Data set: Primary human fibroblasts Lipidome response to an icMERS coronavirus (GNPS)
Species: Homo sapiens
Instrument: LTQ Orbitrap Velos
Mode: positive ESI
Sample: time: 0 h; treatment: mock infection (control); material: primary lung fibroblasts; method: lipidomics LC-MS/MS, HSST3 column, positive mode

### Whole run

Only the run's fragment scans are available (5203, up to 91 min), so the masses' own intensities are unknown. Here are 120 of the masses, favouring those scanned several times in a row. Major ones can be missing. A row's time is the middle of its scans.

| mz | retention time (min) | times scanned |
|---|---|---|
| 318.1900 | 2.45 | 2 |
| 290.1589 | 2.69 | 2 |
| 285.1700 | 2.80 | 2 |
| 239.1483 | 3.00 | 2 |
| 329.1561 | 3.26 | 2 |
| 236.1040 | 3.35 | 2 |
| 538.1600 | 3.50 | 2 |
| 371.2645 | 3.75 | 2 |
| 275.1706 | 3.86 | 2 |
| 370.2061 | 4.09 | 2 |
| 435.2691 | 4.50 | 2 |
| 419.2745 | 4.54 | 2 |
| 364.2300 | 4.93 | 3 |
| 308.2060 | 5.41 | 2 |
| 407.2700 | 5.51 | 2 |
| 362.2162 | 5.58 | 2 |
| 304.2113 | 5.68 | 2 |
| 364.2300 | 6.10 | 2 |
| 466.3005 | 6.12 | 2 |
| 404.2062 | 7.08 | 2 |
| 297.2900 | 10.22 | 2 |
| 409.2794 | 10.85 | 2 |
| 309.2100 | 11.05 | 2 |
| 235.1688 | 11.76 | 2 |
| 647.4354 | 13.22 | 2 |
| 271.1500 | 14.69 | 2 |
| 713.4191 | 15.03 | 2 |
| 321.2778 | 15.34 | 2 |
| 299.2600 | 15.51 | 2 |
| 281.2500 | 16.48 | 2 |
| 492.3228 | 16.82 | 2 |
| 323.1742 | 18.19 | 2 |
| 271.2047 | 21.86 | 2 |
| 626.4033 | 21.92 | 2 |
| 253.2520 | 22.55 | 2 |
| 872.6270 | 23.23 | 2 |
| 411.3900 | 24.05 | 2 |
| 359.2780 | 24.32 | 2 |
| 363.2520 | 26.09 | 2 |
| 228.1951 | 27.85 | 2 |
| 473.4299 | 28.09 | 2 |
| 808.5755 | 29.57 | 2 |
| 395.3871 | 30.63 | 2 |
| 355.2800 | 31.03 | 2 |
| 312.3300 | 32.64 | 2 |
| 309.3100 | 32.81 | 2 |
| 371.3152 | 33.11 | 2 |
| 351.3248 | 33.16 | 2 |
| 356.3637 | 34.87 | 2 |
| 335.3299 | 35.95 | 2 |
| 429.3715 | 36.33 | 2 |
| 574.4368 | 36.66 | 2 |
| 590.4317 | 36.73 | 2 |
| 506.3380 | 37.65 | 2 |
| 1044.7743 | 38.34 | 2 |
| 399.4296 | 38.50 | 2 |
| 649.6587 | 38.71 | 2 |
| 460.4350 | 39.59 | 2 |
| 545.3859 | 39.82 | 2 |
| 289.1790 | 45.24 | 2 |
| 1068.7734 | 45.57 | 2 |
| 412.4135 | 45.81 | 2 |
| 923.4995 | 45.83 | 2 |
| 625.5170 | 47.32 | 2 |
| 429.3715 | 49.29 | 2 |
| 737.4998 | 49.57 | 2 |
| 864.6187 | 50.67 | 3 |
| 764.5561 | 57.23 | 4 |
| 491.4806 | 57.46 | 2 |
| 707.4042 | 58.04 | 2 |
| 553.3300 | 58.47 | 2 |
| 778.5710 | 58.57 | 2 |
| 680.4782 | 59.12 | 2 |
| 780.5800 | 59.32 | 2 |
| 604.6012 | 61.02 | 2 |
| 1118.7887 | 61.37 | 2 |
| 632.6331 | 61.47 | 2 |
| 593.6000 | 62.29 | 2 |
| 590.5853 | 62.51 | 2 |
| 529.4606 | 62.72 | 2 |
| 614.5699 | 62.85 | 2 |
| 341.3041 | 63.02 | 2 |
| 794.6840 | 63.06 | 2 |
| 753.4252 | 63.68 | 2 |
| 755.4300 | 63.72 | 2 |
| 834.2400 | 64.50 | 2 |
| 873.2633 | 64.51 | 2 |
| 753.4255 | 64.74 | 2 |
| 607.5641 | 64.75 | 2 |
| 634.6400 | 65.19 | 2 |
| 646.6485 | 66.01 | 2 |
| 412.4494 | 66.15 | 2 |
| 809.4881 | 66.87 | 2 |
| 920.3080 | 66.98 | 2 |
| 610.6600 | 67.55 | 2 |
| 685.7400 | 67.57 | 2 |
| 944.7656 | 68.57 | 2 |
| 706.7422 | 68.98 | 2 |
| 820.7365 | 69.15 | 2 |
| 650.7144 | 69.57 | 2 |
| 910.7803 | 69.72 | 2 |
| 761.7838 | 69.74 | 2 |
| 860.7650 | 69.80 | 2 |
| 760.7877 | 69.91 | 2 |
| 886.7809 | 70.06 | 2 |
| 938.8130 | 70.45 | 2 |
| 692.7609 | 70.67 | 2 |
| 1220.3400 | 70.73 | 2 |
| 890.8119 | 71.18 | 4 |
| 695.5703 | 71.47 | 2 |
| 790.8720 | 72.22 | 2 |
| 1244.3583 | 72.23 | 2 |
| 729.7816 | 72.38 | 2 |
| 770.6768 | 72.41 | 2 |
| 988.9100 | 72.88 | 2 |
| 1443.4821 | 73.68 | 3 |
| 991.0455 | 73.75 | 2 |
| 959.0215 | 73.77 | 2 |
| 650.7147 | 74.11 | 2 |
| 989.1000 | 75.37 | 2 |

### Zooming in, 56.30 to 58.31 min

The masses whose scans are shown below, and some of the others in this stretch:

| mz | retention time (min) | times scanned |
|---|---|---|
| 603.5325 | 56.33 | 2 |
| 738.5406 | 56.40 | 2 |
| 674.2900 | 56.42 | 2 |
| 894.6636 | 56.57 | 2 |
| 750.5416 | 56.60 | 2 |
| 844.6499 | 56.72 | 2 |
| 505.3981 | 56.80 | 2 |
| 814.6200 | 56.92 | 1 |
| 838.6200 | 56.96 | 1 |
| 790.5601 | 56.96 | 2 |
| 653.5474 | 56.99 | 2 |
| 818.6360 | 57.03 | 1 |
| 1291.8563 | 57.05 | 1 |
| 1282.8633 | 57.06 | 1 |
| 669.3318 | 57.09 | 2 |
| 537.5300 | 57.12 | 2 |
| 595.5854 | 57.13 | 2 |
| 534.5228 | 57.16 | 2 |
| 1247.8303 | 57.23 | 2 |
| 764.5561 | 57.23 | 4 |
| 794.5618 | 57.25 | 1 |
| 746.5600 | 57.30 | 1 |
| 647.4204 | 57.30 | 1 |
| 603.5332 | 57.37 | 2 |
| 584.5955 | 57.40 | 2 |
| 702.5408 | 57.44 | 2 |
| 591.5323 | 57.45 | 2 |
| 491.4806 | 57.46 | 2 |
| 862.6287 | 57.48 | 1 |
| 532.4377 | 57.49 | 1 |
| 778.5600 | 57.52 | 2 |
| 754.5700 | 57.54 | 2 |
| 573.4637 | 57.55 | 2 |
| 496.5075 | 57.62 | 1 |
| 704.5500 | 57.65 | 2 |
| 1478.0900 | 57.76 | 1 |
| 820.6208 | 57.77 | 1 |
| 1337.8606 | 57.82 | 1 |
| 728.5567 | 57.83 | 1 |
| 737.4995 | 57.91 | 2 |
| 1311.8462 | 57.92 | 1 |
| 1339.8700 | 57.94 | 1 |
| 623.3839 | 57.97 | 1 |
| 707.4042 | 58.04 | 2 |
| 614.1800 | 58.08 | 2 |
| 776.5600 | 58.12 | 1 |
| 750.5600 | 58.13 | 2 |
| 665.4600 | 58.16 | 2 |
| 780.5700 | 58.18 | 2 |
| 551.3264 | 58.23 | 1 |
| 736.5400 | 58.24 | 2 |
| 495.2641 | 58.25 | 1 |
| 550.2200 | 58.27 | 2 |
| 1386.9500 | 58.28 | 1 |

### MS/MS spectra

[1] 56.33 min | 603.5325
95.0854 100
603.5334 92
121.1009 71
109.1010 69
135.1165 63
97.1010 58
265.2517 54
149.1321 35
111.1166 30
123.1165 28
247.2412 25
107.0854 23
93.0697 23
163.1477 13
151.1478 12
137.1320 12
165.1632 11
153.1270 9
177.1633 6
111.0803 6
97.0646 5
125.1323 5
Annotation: Ion formula C39H71O4+; adduct and structure open. Confidence 1.00.
Assigned peaks: 93.0697: C7H9+; 95.0854: C7H11+; 97.0646: C6H9O+; 97.1010: C7H13+; 107.0854: C8H11+; 109.1010: C8H13+; 111.0803: C7H11O+; 111.1166: C8H15+; 121.1009: C9H13+; 123.1165: C9H15+; 125.1323: C9H17+; 135.1165: C10H15+; 137.1320: C10H17+; 149.1321: C11H17+; 151.1478: C11H19+; 153.1270: C10H17O+; 163.1477: C12H19+; 165.1632: C12H21+; 177.1633: C13H21+; 247.2412: C18H31+; 265.2517: C18H33O+; 603.5334: C39H71O4+ (precursor)

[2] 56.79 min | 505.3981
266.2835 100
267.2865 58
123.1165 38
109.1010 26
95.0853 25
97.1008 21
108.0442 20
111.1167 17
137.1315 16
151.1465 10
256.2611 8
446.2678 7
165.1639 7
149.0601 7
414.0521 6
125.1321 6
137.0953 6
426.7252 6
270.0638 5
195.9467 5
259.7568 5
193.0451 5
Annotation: Small ions: 165.1639 C12H21+, 137.1315 C10H17+, 125.1321 C9H17+, 123.1165 C9H15+, 111.1167 C8H15+, 109.1010 C8H13+, 97.1008 C7H13+, 95.0853 C7H11+. Formula: undetermined. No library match.

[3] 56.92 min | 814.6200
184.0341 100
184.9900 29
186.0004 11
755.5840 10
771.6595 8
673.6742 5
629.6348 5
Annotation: Tentative composition C49H84NO8+. A better scan would help confirm this. Much of the strong signal is not assigned to this ion.

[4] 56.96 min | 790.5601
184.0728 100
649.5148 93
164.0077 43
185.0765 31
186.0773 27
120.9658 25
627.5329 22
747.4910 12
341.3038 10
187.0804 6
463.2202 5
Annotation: Tentative composition C42H81NO10P+. The call may need more than this one scan. Confidence 0.51.
Assigned peaks: 184.0728: C5H15NO4P+; 341.3038: C21H41O3+; 627.5329: C41H71O4+; 649.5148: C36H74O7P+

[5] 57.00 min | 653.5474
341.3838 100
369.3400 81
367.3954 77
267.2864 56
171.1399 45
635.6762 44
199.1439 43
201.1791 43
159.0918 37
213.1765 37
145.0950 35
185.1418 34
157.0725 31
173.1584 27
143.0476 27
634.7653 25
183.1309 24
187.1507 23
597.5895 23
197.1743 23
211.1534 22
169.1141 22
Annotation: Ion formula C43H73O4+; adduct and structure open. A better scan would help confirm this. Much of the strong signal is not assigned to this ion.

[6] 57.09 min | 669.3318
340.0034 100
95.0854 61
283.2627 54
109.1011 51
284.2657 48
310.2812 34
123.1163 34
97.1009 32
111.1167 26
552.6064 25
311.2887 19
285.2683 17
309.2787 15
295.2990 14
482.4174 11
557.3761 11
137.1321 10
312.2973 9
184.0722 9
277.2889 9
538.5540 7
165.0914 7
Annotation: Small ions: 165.0914 C10H13O2+, 137.1321 C10H17+, 123.1163 C9H15+, 111.1167 C8H15+, 109.1011 C8H13+, 97.1009 C7H13+, 95.0854 C7H11+. Formula: undetermined. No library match.

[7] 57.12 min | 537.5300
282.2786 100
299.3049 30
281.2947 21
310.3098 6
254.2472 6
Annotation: Ion C34H69N2O2+, likely [M+H]+ of C34H68N2O2; structure open. Confidence 0.99.
Assigned peaks: 254.2472: C16H32NO+; 281.2947: C18H37N2+; 282.2786: C18H36NO+; 299.3049: C18H39N2O+; 310.3098: C20H40NO+

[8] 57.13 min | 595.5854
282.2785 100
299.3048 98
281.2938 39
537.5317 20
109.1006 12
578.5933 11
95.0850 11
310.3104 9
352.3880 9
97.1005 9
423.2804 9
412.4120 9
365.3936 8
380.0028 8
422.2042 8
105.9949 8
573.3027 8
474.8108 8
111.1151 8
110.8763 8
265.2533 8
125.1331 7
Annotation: Small ions: 109.1006 C8H13+, 97.1005 C7H13+, 95.0850 C7H11+. Formula: undetermined. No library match.

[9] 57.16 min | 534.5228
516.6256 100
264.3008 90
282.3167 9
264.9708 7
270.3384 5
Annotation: Ion formula C35H68NO2+; adduct and structure open. A better scan would help confirm this. Much of the strong signal is not assigned to this ion.

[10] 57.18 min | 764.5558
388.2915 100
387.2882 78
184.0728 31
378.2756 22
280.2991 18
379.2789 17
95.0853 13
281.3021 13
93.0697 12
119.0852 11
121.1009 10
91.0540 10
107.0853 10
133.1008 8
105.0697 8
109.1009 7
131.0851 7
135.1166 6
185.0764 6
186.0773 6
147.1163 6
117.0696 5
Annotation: Ion formula C44H79NO7P+; adduct and structure open. Confidence 1.00. Likely class: Glycerophospholipids.
Assigned peaks: 91.0540: C7H7+; 93.0697: C7H9+; 95.0853: C7H11+; 105.0697: C8H9+; 107.0853: C8H11+; 109.1009: C8H13+; 117.0696: C9H9+; 119.0852: C9H11+; 121.1009: C9H13+; 131.0851: C10H11+; 133.1008: C10H13+; 135.1166: C10H15+; 147.1163: C11H15+; 184.0728: C5H15NO4P+; 280.2991: C19H38N+; 378.2756: C19H41NO4P+; 387.2882: C25H39O3+

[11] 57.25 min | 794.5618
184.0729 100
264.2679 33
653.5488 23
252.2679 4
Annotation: Ion formula C45H81NO8P+; adduct and structure open. Confidence 0.99. Likely class: Glycerophospholipids.
Assigned peaks: 184.0729: C5H15NO4P+; 252.2679: C17H34N+; 264.2679: C18H34N+; 653.5488: C43H73O4+

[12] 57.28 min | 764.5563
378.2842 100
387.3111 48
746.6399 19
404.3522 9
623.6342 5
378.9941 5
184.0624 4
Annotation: Ion formula C44H79NO7P+; adduct and structure open. A better scan would help confirm this.

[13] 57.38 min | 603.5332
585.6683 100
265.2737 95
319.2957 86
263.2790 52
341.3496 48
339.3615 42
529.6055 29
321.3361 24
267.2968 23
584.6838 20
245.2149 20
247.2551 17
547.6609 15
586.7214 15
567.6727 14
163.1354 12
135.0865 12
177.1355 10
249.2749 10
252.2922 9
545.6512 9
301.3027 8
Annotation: Tentative composition C39H71O4+. Much of the strong signal is not assigned to this ion.

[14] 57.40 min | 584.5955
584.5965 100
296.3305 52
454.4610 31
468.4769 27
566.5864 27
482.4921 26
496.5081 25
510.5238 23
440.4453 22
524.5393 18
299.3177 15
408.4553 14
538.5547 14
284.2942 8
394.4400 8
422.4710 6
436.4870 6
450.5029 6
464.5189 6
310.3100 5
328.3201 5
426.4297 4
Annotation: Tentative composition C37H78NO3+. Confidence 0.64.
Assigned peaks: 284.2942: C18H38NO+; 296.3305: C20H42N+; 310.3100: C20H40NO+; 328.3201: C20H42NO2+; 394.4400: C27H56N+; 408.4553: C28H58N+; 422.4710: C29H60N+; 426.4297: C27H56NO2+; 436.4870: C30H62N+; 440.4453: C28H58NO2+; 450.5029: C31H64N+; 454.4610: C29H60NO2+; 464.5189: C32H66N+; 468.4769: C30H62NO2+; 482.4921: C31H64NO2+; 496.5081: C32H66NO2+; 510.5238: C33H68NO2+; 524.5393: C34H70NO2+; 538.5547: C35H72NO2+; 566.5864: C37H76NO2+; 584.5965: C37H78NO3+ (precursor)

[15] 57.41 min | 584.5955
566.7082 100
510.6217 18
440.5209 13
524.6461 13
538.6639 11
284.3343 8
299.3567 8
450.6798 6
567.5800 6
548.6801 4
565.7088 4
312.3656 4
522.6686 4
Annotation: Reads as inorganic or metal-containing ion. Confidence 0.65.

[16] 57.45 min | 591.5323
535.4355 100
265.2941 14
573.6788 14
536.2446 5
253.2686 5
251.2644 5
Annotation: Ion formula C38H71O4+; adduct and structure open. A better scan would help confirm this. Much of the strong signal is not assigned to this ion.

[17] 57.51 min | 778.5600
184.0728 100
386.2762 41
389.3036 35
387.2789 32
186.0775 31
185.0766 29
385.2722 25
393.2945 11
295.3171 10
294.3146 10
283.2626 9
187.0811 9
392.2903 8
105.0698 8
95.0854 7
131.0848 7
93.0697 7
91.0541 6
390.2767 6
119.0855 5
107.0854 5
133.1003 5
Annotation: Small ions: 131.0848 C10H11+, 119.0855 C9H11+, 105.0698 C8H9+, 95.0854 C7H11+, 93.0697 C7H9+, 91.0541 C7H7+. Formula: undetermined. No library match.

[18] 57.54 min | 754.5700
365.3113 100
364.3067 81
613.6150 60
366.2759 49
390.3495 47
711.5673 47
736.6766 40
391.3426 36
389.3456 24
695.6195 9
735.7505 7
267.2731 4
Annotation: Tentative composition C43H81NO7P+.

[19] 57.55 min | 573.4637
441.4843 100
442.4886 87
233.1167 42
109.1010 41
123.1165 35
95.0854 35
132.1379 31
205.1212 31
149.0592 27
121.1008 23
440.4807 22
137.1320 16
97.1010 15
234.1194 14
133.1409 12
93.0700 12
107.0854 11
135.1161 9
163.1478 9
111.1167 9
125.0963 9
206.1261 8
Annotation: Small ions: 163.1478 C12H19+, 137.1320 C10H17+, 135.1161 C10H15+, 132.1379 C7H18NO+, 125.0963 C8H13O+, 123.1165 C9H15+, 121.1008 C9H13+, 111.1167 C8H15+, 109.1010 C8H13+, 107.0854 C8H11+, 97.1010 C7H13+, 95.0854 C7H11+, 93.0700 C7H9+. Formula: undetermined. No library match.

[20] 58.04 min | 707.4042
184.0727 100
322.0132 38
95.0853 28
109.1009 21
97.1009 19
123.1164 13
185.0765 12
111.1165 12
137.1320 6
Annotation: Small ions: 137.1320 C10H17+, 123.1164 C9H15+, 111.1165 C8H15+, 109.1009 C8H13+, 97.1009 C7H13+, 95.0853 C7H11+. Formula: undetermined. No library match.

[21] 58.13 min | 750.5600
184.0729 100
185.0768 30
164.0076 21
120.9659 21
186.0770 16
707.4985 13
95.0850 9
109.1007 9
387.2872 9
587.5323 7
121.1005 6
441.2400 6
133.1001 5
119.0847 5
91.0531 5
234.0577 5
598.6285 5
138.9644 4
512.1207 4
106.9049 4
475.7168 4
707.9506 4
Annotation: Small ions: 133.1001 C10H13+, 121.1005 C9H13+, 109.1007 C8H13+, 95.0850 C7H11+. Formula: undetermined. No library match.

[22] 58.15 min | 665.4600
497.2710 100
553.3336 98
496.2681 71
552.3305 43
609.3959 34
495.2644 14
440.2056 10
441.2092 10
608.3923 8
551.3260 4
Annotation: Tentative composition C42H64O4P+. What was isolated is the M+2 isotope of that ion.

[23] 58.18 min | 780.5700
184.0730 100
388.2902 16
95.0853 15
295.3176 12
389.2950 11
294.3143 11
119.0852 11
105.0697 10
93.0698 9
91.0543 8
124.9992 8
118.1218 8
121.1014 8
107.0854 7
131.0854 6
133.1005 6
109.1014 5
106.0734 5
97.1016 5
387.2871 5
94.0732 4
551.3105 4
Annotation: Small ions: 133.1005 C10H13+, 131.0854 C10H11+, 121.1014 C9H13+, 119.0852 C9H11+, 118.1218 C6H16NO+, 109.1014 C8H13+, 107.0854 C8H11+, 105.0697 C8H9+, 95.0853 C7H11+, 93.0698 C7H9+, 91.0543 C7H7+. Formula: undetermined. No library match.

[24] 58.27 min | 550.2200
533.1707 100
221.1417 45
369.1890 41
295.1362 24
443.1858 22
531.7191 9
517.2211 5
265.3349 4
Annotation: Reads as siloxane background ion. A better scan would help confirm this. Confidence 0.93.

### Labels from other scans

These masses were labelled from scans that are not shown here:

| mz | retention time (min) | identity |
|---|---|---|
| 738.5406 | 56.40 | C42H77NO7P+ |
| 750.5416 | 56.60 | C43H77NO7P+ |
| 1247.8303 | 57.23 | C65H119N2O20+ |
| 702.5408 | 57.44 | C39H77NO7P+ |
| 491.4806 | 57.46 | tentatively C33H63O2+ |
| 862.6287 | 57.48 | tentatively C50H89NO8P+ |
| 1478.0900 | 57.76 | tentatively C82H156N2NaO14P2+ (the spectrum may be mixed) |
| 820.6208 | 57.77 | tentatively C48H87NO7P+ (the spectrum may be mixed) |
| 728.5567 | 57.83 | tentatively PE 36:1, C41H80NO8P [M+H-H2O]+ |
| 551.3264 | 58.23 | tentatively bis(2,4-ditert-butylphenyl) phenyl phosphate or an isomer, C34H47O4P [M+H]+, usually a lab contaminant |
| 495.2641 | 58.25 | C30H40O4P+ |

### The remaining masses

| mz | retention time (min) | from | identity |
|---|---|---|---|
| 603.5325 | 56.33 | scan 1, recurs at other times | C39H71O4+ (perhaps background, or a peak's tail) |
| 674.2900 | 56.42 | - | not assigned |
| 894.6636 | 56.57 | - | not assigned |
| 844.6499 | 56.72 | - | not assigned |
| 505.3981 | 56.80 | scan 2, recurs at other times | not assigned (perhaps background, or a peak's tail) |
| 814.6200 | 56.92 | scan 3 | tentatively C49H84NO8+ (the spectrum may be mixed) |
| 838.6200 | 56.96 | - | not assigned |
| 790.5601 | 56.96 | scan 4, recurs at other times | tentatively C42H81NO10P+ (perhaps background, or a peak's tail) |
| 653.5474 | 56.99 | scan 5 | probably C43H73O4+ (the spectrum may be mixed) |
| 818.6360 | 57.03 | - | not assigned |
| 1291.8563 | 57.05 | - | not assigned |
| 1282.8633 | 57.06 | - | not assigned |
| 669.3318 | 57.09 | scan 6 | not assigned |
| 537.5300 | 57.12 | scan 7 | probably C34H68N2O2 [M+H]+ |
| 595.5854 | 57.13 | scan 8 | not assigned |
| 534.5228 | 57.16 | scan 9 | probably C35H68NO2+ (the spectrum may be mixed) |
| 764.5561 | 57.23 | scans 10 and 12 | C44H79NO7P+ |
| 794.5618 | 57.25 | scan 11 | C45H81NO8P+ |
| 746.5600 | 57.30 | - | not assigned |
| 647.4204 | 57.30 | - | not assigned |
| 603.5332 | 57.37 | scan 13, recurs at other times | tentatively C39H71O4+ (the spectrum may be mixed) (perhaps background, or a peak's tail) |
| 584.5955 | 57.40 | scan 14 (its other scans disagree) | tentatively C37H78NO3+ |
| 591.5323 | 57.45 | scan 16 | probably C38H71O4+ (the spectrum may be mixed) |
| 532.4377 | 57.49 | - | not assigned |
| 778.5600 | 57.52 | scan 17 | not assigned |
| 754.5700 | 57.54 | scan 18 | tentatively C43H81NO7P+ |
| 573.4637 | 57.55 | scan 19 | not assigned |
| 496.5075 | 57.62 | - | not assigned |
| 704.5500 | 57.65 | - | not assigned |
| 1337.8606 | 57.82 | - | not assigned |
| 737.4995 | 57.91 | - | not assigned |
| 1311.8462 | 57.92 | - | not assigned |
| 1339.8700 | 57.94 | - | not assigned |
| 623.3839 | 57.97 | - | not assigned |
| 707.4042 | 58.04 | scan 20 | not assigned |
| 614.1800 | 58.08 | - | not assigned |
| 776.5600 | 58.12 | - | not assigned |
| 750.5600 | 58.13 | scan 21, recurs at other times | not assigned (perhaps background, or a peak's tail) |
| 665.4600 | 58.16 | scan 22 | perhaps an isotope peak of C42H64O4P+ |
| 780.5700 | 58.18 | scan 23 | not assigned |
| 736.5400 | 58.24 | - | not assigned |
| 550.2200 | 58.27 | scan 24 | probably a siloxane background ion |
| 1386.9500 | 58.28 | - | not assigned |